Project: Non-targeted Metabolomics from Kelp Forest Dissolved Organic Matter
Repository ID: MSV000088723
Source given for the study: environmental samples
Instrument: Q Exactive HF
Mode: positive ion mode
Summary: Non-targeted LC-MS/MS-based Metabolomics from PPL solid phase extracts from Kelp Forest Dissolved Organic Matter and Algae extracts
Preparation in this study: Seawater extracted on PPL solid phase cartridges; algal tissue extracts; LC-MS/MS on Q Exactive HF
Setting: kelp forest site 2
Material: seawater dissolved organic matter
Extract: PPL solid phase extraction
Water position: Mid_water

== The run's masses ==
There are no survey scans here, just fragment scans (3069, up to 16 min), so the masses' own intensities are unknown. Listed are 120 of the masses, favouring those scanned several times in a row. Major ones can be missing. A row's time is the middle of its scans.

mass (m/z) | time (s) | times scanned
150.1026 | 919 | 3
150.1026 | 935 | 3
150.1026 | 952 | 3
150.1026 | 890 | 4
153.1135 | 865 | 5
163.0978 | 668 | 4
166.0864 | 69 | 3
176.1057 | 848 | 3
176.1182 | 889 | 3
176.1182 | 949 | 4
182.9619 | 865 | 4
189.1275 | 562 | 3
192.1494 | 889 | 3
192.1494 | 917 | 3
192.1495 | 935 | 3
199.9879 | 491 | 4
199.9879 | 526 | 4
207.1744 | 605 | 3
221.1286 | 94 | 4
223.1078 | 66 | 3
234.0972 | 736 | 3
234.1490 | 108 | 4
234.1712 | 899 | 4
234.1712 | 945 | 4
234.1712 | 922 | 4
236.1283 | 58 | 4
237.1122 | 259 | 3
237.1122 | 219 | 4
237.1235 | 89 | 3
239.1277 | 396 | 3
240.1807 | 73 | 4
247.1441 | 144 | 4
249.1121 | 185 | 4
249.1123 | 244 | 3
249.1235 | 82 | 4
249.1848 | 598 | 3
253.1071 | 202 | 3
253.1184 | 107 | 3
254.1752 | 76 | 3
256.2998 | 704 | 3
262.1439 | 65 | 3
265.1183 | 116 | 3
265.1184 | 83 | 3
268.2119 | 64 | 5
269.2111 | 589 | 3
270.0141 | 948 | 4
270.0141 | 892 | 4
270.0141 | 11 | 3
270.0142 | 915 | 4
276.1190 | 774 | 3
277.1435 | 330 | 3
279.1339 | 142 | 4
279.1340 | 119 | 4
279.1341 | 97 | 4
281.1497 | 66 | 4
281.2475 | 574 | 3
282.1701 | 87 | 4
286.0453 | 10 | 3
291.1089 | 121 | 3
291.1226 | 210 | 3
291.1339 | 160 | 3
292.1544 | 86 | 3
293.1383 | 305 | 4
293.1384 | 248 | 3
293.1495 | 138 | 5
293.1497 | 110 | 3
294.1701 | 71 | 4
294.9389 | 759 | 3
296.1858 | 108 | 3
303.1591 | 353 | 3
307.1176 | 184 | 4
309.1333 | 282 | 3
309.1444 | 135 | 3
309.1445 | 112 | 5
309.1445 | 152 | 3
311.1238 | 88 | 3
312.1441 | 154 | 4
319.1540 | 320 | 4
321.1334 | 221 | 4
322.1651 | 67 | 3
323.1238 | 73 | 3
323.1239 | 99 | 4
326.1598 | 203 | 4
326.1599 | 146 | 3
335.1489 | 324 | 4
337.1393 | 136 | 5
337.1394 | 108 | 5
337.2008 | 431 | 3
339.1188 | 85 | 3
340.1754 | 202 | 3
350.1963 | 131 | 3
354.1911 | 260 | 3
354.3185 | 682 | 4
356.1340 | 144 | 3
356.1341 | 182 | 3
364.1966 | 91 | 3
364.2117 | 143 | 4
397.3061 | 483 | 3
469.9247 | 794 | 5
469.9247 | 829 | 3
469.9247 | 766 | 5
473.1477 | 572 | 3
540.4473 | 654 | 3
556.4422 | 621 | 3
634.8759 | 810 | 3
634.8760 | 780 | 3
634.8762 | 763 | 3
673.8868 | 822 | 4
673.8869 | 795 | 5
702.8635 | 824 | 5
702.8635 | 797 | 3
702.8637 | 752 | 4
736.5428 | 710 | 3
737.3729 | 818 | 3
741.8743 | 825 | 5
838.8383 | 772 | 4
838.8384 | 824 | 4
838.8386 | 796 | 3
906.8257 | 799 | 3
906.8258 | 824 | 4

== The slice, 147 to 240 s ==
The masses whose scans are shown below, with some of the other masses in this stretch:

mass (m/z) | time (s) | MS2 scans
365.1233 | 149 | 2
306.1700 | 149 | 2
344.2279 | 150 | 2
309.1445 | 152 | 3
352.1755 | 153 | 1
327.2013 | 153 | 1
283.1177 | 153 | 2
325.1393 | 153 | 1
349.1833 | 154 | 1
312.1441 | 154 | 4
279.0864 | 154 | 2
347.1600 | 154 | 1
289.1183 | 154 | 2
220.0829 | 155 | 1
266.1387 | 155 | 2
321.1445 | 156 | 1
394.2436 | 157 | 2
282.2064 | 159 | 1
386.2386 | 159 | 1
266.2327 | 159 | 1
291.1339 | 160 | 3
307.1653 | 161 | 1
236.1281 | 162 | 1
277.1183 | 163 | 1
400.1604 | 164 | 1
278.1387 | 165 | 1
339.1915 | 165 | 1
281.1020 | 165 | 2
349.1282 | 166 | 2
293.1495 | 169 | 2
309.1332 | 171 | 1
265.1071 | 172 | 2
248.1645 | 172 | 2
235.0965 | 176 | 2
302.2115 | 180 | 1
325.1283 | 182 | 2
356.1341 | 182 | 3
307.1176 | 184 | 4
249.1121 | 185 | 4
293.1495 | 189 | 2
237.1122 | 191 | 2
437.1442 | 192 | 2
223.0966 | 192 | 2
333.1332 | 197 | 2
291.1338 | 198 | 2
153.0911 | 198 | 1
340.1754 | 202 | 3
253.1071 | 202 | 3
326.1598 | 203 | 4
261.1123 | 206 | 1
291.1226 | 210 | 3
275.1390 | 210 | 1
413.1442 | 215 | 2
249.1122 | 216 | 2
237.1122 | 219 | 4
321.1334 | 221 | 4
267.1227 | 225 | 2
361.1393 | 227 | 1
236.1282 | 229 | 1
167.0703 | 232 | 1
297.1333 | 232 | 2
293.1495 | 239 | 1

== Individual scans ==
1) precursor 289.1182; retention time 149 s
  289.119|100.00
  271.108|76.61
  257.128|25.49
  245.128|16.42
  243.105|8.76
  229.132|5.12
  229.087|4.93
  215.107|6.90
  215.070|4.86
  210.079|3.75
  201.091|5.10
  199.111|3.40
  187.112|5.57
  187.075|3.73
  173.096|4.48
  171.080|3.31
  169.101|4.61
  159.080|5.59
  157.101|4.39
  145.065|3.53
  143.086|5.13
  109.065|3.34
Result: Ion C15H17N2O4+, likely [M+H]+ of C15H16N2O4; structure open. (p = 0.72).
Peak assignments: 289.119: C15H17N2O4+ precursor | 271.108: C15H15N2O3+ | 245.128: C14H17N2O2+ | 229.087: C14H13O3+ | 215.107: C14H15O2+ | 201.091: C13H13O2+ | 187.112: C13H15O+ | 173.096: C12H13O+ | 171.080: C12H11O+ | 169.101: C13H13+ | 159.080: C11H11O+ | 157.101: C12H13+ | 145.065: C10H9O+ | 143.086: C11H11+ | 109.065: C7H9O+

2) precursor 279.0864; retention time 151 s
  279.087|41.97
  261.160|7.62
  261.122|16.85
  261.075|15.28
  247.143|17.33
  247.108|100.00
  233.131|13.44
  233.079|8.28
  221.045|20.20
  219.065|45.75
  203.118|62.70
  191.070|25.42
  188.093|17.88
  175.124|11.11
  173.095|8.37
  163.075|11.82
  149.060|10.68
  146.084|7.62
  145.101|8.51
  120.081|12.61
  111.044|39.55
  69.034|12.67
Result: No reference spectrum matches. No confident formula. Losses from the precursor: C2H4O2 to 219.065. By mass alone: 145.101 C11H13+, 120.081 C8H10N+, 111.044 C6H7O2+, 69.034 C4H5O+.

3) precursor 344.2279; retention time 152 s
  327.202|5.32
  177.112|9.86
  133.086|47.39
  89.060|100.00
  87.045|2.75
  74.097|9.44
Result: C14H30O8, seen as [M+NH4]+; assigned to heptaethylene glycol, OCCOCCOCCOCCOCCOCCOCCO. (p = 0.95). Class: Organooxygen compounds.
Chance of each structure for C14H30O8 [M+NH4]+: heptaethylene glycol, OCCOCCOCCOCCOCCOCCOCCO, p=0.95 | something else, p=0.05
Peak assignments: 327.202: C14H31O8+ | 177.112: C8H17O4+ (*CCOCCOCCOCCO) | 133.086: C6H13O3+ (*CCOCCOCCO) | 89.060: C4H9O2+ (*CCOCCO)

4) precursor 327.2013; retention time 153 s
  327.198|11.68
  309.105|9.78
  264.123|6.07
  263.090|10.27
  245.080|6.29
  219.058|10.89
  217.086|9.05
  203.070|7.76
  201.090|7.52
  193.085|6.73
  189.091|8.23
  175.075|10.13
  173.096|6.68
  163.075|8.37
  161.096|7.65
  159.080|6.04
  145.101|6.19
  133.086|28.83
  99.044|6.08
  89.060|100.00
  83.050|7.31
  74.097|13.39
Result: Elutes with scan 3, and the two masses fit one molecule, C14H30O8, as [M+NH4]+ there and [M+H]+ here. [M+H]+ of C14H30O8; best candidate, uncertain: heptaethylene glycol, OCCOCCOCCOCCOCCOCCOCCO. (p = 0.61). Class: Organooxygen compounds.
Chance of each structure for C14H30O8 [M+H]+: heptaethylene glycol, OCCOCCOCCOCCOCCOCCOCCO, p=0.61 | something else, p=0.39
Peak assignments: 173.096: C12H13O+ | 163.075: C10H11O2+ | 161.096: C11H13O+ | 159.080: C11H11O+ | 145.101: C11H13+ | 133.086: C6H13O3+ | 99.044: C5H7O2+ | 89.060: C4H9O2+ | 83.050: C5H7O+

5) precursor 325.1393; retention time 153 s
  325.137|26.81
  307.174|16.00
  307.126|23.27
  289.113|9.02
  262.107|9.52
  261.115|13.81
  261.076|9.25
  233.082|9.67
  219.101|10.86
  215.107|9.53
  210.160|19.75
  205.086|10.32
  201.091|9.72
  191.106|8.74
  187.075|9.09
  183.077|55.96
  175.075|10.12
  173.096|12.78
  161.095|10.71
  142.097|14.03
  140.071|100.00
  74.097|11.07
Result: Ion C15H21N2O6+, likely [M+H]+ of C15H20N2O6; structure open. A better scan would help confirm this. (p = 0.77).
Peak assignments: 325.137: C15H21N2O6+ precursor | 262.107: C14H16NO4+ | 261.076: C14H13O5+ | 233.082: C13H13O4+ | 215.107: C14H15O2+ | 205.086: C12H13O3+ | 201.091: C13H13O2+ | 191.106: C12H15O2+ | 187.075: C12H11O2+ | 183.077: C8H11N2O3+ | 175.075: C11H11O2+ | 173.096: C12H13O+ | 140.071: C7H10NO2+ | 74.097: C4H12N+

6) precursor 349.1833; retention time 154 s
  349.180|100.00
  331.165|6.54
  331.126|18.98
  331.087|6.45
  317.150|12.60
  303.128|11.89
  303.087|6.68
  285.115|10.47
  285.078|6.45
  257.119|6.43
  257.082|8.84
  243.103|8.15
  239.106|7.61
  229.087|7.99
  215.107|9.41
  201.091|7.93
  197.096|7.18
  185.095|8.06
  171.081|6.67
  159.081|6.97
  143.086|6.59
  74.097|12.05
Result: Appears at about the same time as scan 3, and together they fit one molecule, C14H30O8, as [M+NH4]+ there and [M+Na]+ here. Without that clue: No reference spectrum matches. No confident formula. By mass alone: 171.081 C12H11O+, 159.081 C11H11O+, 143.086 C11H11+, 74.097 C4H12N+.

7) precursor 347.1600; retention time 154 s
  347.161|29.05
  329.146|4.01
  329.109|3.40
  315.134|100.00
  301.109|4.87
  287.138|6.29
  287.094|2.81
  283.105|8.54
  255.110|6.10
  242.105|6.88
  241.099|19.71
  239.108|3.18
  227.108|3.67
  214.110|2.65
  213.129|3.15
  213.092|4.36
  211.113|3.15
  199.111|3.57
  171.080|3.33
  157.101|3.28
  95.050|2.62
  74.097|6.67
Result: Ion C18H23N2O5+, likely [M+H]+ of C18H22N2O5; structure open.

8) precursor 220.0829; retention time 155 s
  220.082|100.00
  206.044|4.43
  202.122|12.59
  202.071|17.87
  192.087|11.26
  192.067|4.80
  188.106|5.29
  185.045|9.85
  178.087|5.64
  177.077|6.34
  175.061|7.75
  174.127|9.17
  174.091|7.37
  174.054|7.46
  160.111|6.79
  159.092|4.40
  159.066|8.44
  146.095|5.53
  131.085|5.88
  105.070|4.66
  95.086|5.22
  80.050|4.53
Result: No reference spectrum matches. No confident formula. Losses from the precursor: H2O + NH3 to 185.045, HNCO to 177.077. By mass alone: 159.066 C7H11O4+, 80.050 C5H6N+.

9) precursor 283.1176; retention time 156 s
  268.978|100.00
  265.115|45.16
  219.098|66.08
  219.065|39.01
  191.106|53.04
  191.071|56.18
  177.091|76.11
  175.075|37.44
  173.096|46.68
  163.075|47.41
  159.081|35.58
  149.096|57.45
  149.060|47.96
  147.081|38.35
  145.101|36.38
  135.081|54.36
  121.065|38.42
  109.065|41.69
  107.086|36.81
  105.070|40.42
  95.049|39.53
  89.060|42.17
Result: Ion C14H19O6+, likely [M+H]+ of C14H18O6; structure open. (p = 0.93).
Peak assignments: 191.106: C12H15O2+ | 191.071: C11H11O3+ | 177.091: C11H13O2+ | 175.075: C11H11O2+ | 173.096: C12H13O+ | 163.075: C10H11O2+ | 159.081: C11H11O+ | 149.096: C10H13O+ | 149.060: C9H9O2+ | 147.081: C10H11O+ | 145.101: C11H13+ | 135.081: C9H11O+ | 121.065: C8H9O+ | 109.065: C7H9O+ | 107.086: C8H11+ | 105.070: C8H9+ | 95.049: C6H7O+ | 89.060: C4H9O2+

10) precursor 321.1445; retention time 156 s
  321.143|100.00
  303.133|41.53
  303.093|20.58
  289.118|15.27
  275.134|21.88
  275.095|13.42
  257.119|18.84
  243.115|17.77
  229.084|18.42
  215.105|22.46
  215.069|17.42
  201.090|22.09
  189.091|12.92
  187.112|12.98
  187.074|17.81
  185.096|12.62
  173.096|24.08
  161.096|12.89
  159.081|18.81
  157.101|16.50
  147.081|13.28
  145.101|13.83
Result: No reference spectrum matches. No confident formula. Losses from the precursor: CH4O to 289.118. By mass alone: 147.081 C10H11O+.

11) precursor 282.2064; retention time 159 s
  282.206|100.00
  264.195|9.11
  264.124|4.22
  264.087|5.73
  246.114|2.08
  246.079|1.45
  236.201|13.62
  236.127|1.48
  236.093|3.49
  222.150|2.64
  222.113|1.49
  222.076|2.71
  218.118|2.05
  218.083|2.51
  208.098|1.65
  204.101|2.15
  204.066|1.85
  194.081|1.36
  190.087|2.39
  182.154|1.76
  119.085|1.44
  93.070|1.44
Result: Composition C16H28NO3+; not identified further.

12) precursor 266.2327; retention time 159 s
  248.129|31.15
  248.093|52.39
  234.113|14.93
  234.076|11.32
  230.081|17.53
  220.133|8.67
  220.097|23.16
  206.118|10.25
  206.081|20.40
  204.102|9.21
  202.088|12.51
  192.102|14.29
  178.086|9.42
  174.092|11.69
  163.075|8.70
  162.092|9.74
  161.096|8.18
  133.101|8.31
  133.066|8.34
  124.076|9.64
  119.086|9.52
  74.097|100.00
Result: Best ion formula, uncertain: C13H32NO4+. The call may need more than this one scan.

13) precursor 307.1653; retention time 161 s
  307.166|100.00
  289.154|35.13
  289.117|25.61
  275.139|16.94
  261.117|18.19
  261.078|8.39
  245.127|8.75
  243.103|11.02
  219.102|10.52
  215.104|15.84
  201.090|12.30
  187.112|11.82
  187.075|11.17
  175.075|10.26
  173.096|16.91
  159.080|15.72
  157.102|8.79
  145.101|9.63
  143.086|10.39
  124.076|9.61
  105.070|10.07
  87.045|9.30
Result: Composition C16H23N2O4+; not identified further. A better scan would help confirm this. (p = 0.92).
Peak assignments: 307.166: C16H23N2O4+ precursor | 275.139: C15H19N2O3+ | 243.103: C15H15O3+ | 219.102: C13H15O3+ | 187.112: C13H15O+ | 187.075: C12H11O2+ | 175.075: C11H11O2+ | 173.096: C12H13O+ | 159.080: C11H11O+ | 157.102: C12H13+ | 145.101: C11H13+ | 143.086: C11H11+ | 124.076: C7H10NO+ | 105.070: C8H9+ | 87.045: C4H7O2+

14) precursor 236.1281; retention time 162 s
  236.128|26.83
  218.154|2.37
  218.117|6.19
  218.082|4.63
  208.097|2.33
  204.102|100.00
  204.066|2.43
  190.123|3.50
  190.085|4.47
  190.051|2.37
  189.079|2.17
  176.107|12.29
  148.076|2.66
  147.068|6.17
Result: Ion C13H18NO3+, likely [M+H]+ of C13H17NO3; structure open. (p = 0.87).
Peak assignments: 236.128: C13H18NO3+ precursor | 204.102: C12H14NO2+ | 176.107: C11H14NO+

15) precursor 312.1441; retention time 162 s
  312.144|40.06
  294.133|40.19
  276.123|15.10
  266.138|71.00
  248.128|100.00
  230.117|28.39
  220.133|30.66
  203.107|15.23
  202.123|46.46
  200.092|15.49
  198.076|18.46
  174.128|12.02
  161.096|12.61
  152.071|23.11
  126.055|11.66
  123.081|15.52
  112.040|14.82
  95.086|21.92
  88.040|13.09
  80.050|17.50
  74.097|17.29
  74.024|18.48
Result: Likely Domoic acid, CC(=CC=CC(C)C(=O)O)C1CNC(C(=O)O)C1CC(=O)O (C15H21NO6, [M+H]+). (p = 0.76).
Chance of each structure for C15H21NO6 [M+H]+: Domoic acid, CC(=CC=CC(C)C(=O)O)C1CNC(C(=O)O)C1CC(=O)O, p=0.76 | something else, p=0.24
Peak assignments: 312.144: C15H22NO6+ precursor | 266.138: C14H20NO4+ | 248.128: C14H18NO3+ | 230.117: C14H16NO2+ | 220.133: C13H18NO2+ | 203.107: C13H15O2+ | 202.123: C13H16NO+ | 200.092: C9H14NO4+ | 198.076: C9H12NO4+ | 174.128: C12H16N+ | 161.096: C11H13O+ | 152.071: C8H10NO2+ | 126.055: C6H8NO2+ | 123.081: C8H11O+ | 112.040: C5H6NO2+ | 95.086: C7H11+ | 88.040: C3H6NO2+ | 80.050: C5H6N+ | 74.097: C4H12N+ | 74.024: C2H4NO2+

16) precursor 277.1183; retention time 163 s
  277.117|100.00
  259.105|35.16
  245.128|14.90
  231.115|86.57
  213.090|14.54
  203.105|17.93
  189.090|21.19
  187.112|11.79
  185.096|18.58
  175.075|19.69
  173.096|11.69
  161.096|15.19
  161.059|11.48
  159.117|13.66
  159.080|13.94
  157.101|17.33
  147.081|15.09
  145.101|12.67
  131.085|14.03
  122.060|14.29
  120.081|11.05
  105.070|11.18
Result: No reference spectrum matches. No confident formula. By mass alone: 159.080 C11H11O+, 157.101 C12H13+, 147.081 C10H11O+, 131.085 C10H11+, 122.060 C7H8NO+, 105.070 C8H9+.

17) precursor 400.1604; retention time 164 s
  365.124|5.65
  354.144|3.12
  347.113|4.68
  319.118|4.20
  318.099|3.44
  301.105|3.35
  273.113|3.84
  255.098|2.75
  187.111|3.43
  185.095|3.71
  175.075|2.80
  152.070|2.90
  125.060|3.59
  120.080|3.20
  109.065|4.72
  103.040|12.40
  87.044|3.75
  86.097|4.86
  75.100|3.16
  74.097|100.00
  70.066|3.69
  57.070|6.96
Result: Best ion formula, uncertain: C18H26NO9+. (p = 0.73).
Peak assignments: 365.124: C18H21O8+ | 347.113: C18H19O7+ | 319.118: C17H19O6+ | 109.065: C7H9O+ | 103.040: C4H7O3+ | 86.097: C5H12N+ | 74.097: C4H12N+ | 57.070: C4H9+

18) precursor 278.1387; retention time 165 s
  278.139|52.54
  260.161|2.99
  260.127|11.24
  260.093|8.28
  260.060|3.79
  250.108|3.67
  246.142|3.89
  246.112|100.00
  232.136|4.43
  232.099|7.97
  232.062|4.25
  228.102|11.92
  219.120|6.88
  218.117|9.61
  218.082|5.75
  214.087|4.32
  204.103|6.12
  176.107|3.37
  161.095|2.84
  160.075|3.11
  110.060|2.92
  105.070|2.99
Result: Ion C15H20NO4+, likely [M+H]+ of C15H19NO4; structure open. (p = 0.83).
Peak assignments: 278.139: C15H20NO4+ precursor | 246.112: C14H16NO3+ | 228.102: C14H14NO2+ | 218.117: C13H16NO2+ | 218.082: C12H12NO3+ | 214.087: C13H12NO2+ | 204.103: C12H14NO2+

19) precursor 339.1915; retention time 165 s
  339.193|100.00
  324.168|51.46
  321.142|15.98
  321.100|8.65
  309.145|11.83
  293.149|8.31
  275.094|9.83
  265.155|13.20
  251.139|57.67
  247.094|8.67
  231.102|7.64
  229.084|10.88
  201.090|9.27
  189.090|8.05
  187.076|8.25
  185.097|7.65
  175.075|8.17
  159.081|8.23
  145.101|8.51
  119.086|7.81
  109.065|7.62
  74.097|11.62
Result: Best ion formula, uncertain: C17H27N2O5+. A better scan would help confirm this. (p = 0.77).
Peak assignments: 339.193: C17H27N2O5+ precursor | 309.145: C15H21N2O5+ | 265.155: C14H21N2O3+ | 251.139: C13H19N2O3+ | 231.102: C14H15O3+ | 185.097: C13H13O+ | 175.075: C11H11O2+ | 159.081: C11H11O+ | 145.101: C11H13+ | 119.086: C9H11+ | 109.065: C7H9O+ | 74.097: C4H12N+

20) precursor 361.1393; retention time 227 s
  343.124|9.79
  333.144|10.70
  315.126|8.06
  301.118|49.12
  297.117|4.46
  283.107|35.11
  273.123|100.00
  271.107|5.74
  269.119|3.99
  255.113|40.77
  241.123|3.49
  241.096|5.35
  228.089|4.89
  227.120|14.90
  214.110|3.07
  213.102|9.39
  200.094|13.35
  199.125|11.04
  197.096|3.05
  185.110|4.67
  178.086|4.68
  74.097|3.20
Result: Ion C18H21N2O6+, likely [M+H]+ of C18H20N2O6; structure open. (p = 0.94).
Chance of each structure for C18H20N2O6 [M+H]+: CC1=C(CCC(=O)O)C(=Cc2[nH]c(C=O)c(C)c2CCC(=O)O)NC1=O (in silico), p=0.09 | Cc1c(-c2[nH]c(C=O)c(CCC(=O)O)c2C)[nH]c(C=O)c1CCC(=O)O (in silico), p=0.03 | Cc1c(C=O)[nH]c(-c2[nH]c(C=O)c(C)c2CCC(=O)O)c1CCC(=O)O (in silico), p=0.03 | something else, p=0.85
Peak assignments: 273.123: C15H17N2O3+ | 255.113: C15H15N2O2+ | 200.094: C12H12N2O+•

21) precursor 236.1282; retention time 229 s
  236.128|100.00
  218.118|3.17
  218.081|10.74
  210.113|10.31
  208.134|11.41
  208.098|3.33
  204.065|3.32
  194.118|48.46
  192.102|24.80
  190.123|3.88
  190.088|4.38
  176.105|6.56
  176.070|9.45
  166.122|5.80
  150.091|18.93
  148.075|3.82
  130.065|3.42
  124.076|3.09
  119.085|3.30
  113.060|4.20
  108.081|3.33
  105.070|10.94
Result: Composition C13H18NO3+; not identified further. (p = 0.99).
Peak assignments: 236.128: C13H18NO3+ precursor | 218.118: C13H16NO2+ | 210.113: C11H16NO3+ | 208.134: C12H18NO2+ | 208.098: C11H14NO3+ | 194.118: C11H16NO2+ | 192.102: C11H14NO2+ | 190.123: C12H16NO+ | 166.122: C10H16NO+ | 150.091: C9H12NO+ | 148.075: C9H10NO+ | 130.065: C9H8N+ | 124.076: C7H10NO+ | 119.085: C9H11+ | 113.060: C6H9O2+ | 108.081: C7H10N+ | 105.070: C8H9+

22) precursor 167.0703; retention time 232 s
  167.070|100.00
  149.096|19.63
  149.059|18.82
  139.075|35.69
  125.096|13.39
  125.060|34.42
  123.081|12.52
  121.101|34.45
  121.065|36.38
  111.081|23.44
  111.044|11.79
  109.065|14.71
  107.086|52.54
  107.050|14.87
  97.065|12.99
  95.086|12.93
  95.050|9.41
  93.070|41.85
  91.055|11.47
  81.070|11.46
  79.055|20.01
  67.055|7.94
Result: Ion C9H11O3+, likely [M+H]+ of C9H10O3; structure open. (p = 0.73).
Peak assignments: 167.070: C9H11O3+ precursor | 149.059: C9H9O2+ | 139.075: C8H11O2+ | 125.060: C7H9O2+ | 123.081: C8H11O+ | 121.065: C8H9O+ | 111.081: C7H11O+ | 111.044: C6H7O2+ | 109.065: C7H9O+ | 107.050: C7H7O+ | 97.065: C6H9O+ | 95.086: C7H11+ | 95.050: C6H7O+ | 93.070: C7H9+ | 91.055: C7H7+ | 81.070: C6H9+ | 79.055: C6H7+ | 67.055: C5H7+

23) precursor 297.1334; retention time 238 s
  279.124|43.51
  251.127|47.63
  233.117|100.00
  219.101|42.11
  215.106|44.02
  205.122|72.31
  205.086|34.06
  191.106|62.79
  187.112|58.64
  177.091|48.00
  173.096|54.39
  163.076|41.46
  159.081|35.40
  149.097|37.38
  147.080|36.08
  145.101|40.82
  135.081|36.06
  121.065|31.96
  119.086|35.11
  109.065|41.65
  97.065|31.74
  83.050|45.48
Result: Ion C15H21O6+, likely [M+H]+ of C15H20O6; structure open. (p = 0.96).
Peak assignments: 279.124: C15H19O5+ | 215.106: C14H15O2+ | 205.122: C13H17O2+ | 205.086: C12H13O3+ | 187.112: C13H15O+ | 177.091: C11H13O2+ | 173.096: C12H13O+ | 163.076: C10H11O2+ | 159.081: C11H11O+ | 149.097: C10H13O+ | 147.080: C10H11O+ | 145.101: C11H13+ | 135.081: C9H11O+ | 121.065: C8H9O+ | 119.086: C9H11+ | 109.065: C7H9O+ | 97.065: C6H9O+ | 83.050: C5H7O+

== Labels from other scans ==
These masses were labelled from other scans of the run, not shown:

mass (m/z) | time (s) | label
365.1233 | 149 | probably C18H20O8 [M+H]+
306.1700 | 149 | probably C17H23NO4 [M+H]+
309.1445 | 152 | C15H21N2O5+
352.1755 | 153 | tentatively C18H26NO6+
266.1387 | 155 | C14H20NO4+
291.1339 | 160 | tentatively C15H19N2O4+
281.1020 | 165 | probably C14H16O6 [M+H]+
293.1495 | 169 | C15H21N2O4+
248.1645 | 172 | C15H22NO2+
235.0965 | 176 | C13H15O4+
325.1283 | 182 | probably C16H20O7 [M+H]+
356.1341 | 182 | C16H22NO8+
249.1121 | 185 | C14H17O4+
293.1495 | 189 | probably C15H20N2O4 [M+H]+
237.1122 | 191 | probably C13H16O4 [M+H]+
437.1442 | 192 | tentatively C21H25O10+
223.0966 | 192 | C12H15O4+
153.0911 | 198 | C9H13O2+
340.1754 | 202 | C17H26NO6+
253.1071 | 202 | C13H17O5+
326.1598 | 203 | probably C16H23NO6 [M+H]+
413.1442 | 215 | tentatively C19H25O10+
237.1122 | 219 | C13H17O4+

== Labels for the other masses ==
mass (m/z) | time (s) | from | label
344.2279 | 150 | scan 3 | heptaethylene glycol, C14H30O8 [M+NH4]+, usually a lab contaminant
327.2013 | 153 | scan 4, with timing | probably [M+H]+ of the molecule that gives 344.2279 (heptaethylene glycol), usually a lab contaminant
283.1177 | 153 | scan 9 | probably C14H18O6 [M+H]+
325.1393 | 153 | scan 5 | probably C15H20N2O6 [M+H]+
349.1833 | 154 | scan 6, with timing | probably [M+Na]+ of the molecule that gives 344.2279 (heptaethylene glycol), usually a lab contaminant
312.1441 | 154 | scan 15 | likely Domoic acid, C15H21NO6 [M+H]+
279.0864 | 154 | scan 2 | no label
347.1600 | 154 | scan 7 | probably C18H22N2O5 [M+H]+
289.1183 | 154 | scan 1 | probably C15H16N2O4 [M+H]+
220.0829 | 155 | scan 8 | no label
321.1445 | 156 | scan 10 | no label
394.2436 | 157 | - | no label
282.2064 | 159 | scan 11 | probably C16H28NO3+
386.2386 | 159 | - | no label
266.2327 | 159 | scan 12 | tentatively C13H32NO4+
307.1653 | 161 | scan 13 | probably C16H23N2O4+
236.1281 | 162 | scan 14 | probably C13H17NO3 [M+H]+
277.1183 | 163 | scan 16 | no label
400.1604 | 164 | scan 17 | tentatively C18H26NO9+
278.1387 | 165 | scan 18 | probably C15H19NO4 [M+H]+
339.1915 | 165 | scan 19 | tentatively C17H27N2O5+
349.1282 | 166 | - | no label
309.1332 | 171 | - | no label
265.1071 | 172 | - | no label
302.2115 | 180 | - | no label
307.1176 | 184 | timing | probably [M+H-H2O]+ of the molecule that gives 325.1283 (C16H20O7)
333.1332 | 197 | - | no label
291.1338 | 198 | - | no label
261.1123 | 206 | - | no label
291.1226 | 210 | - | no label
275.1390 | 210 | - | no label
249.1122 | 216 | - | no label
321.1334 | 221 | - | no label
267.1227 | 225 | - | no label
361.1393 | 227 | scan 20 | probably C18H20N2O6 [M+H]+
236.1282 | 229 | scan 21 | C13H18NO3+
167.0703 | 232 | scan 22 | probably C9H10O3 [M+H]+
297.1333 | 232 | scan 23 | probably C15H20O6 [M+H]+
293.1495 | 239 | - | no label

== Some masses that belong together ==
- At 150 s, 3 masses probably come from one molecule, heptaethylene glycol (C14H30O8), usually a lab contaminant: 344.2279 [M+NH4]+, 327.2013 [M+H]+ and 349.1833 [M+Na]+.
- At 182 s, 2 masses probably come from one molecule, C16H20O7: 325.1283 [M+H]+ and 307.1176 [M+H-H2O]+.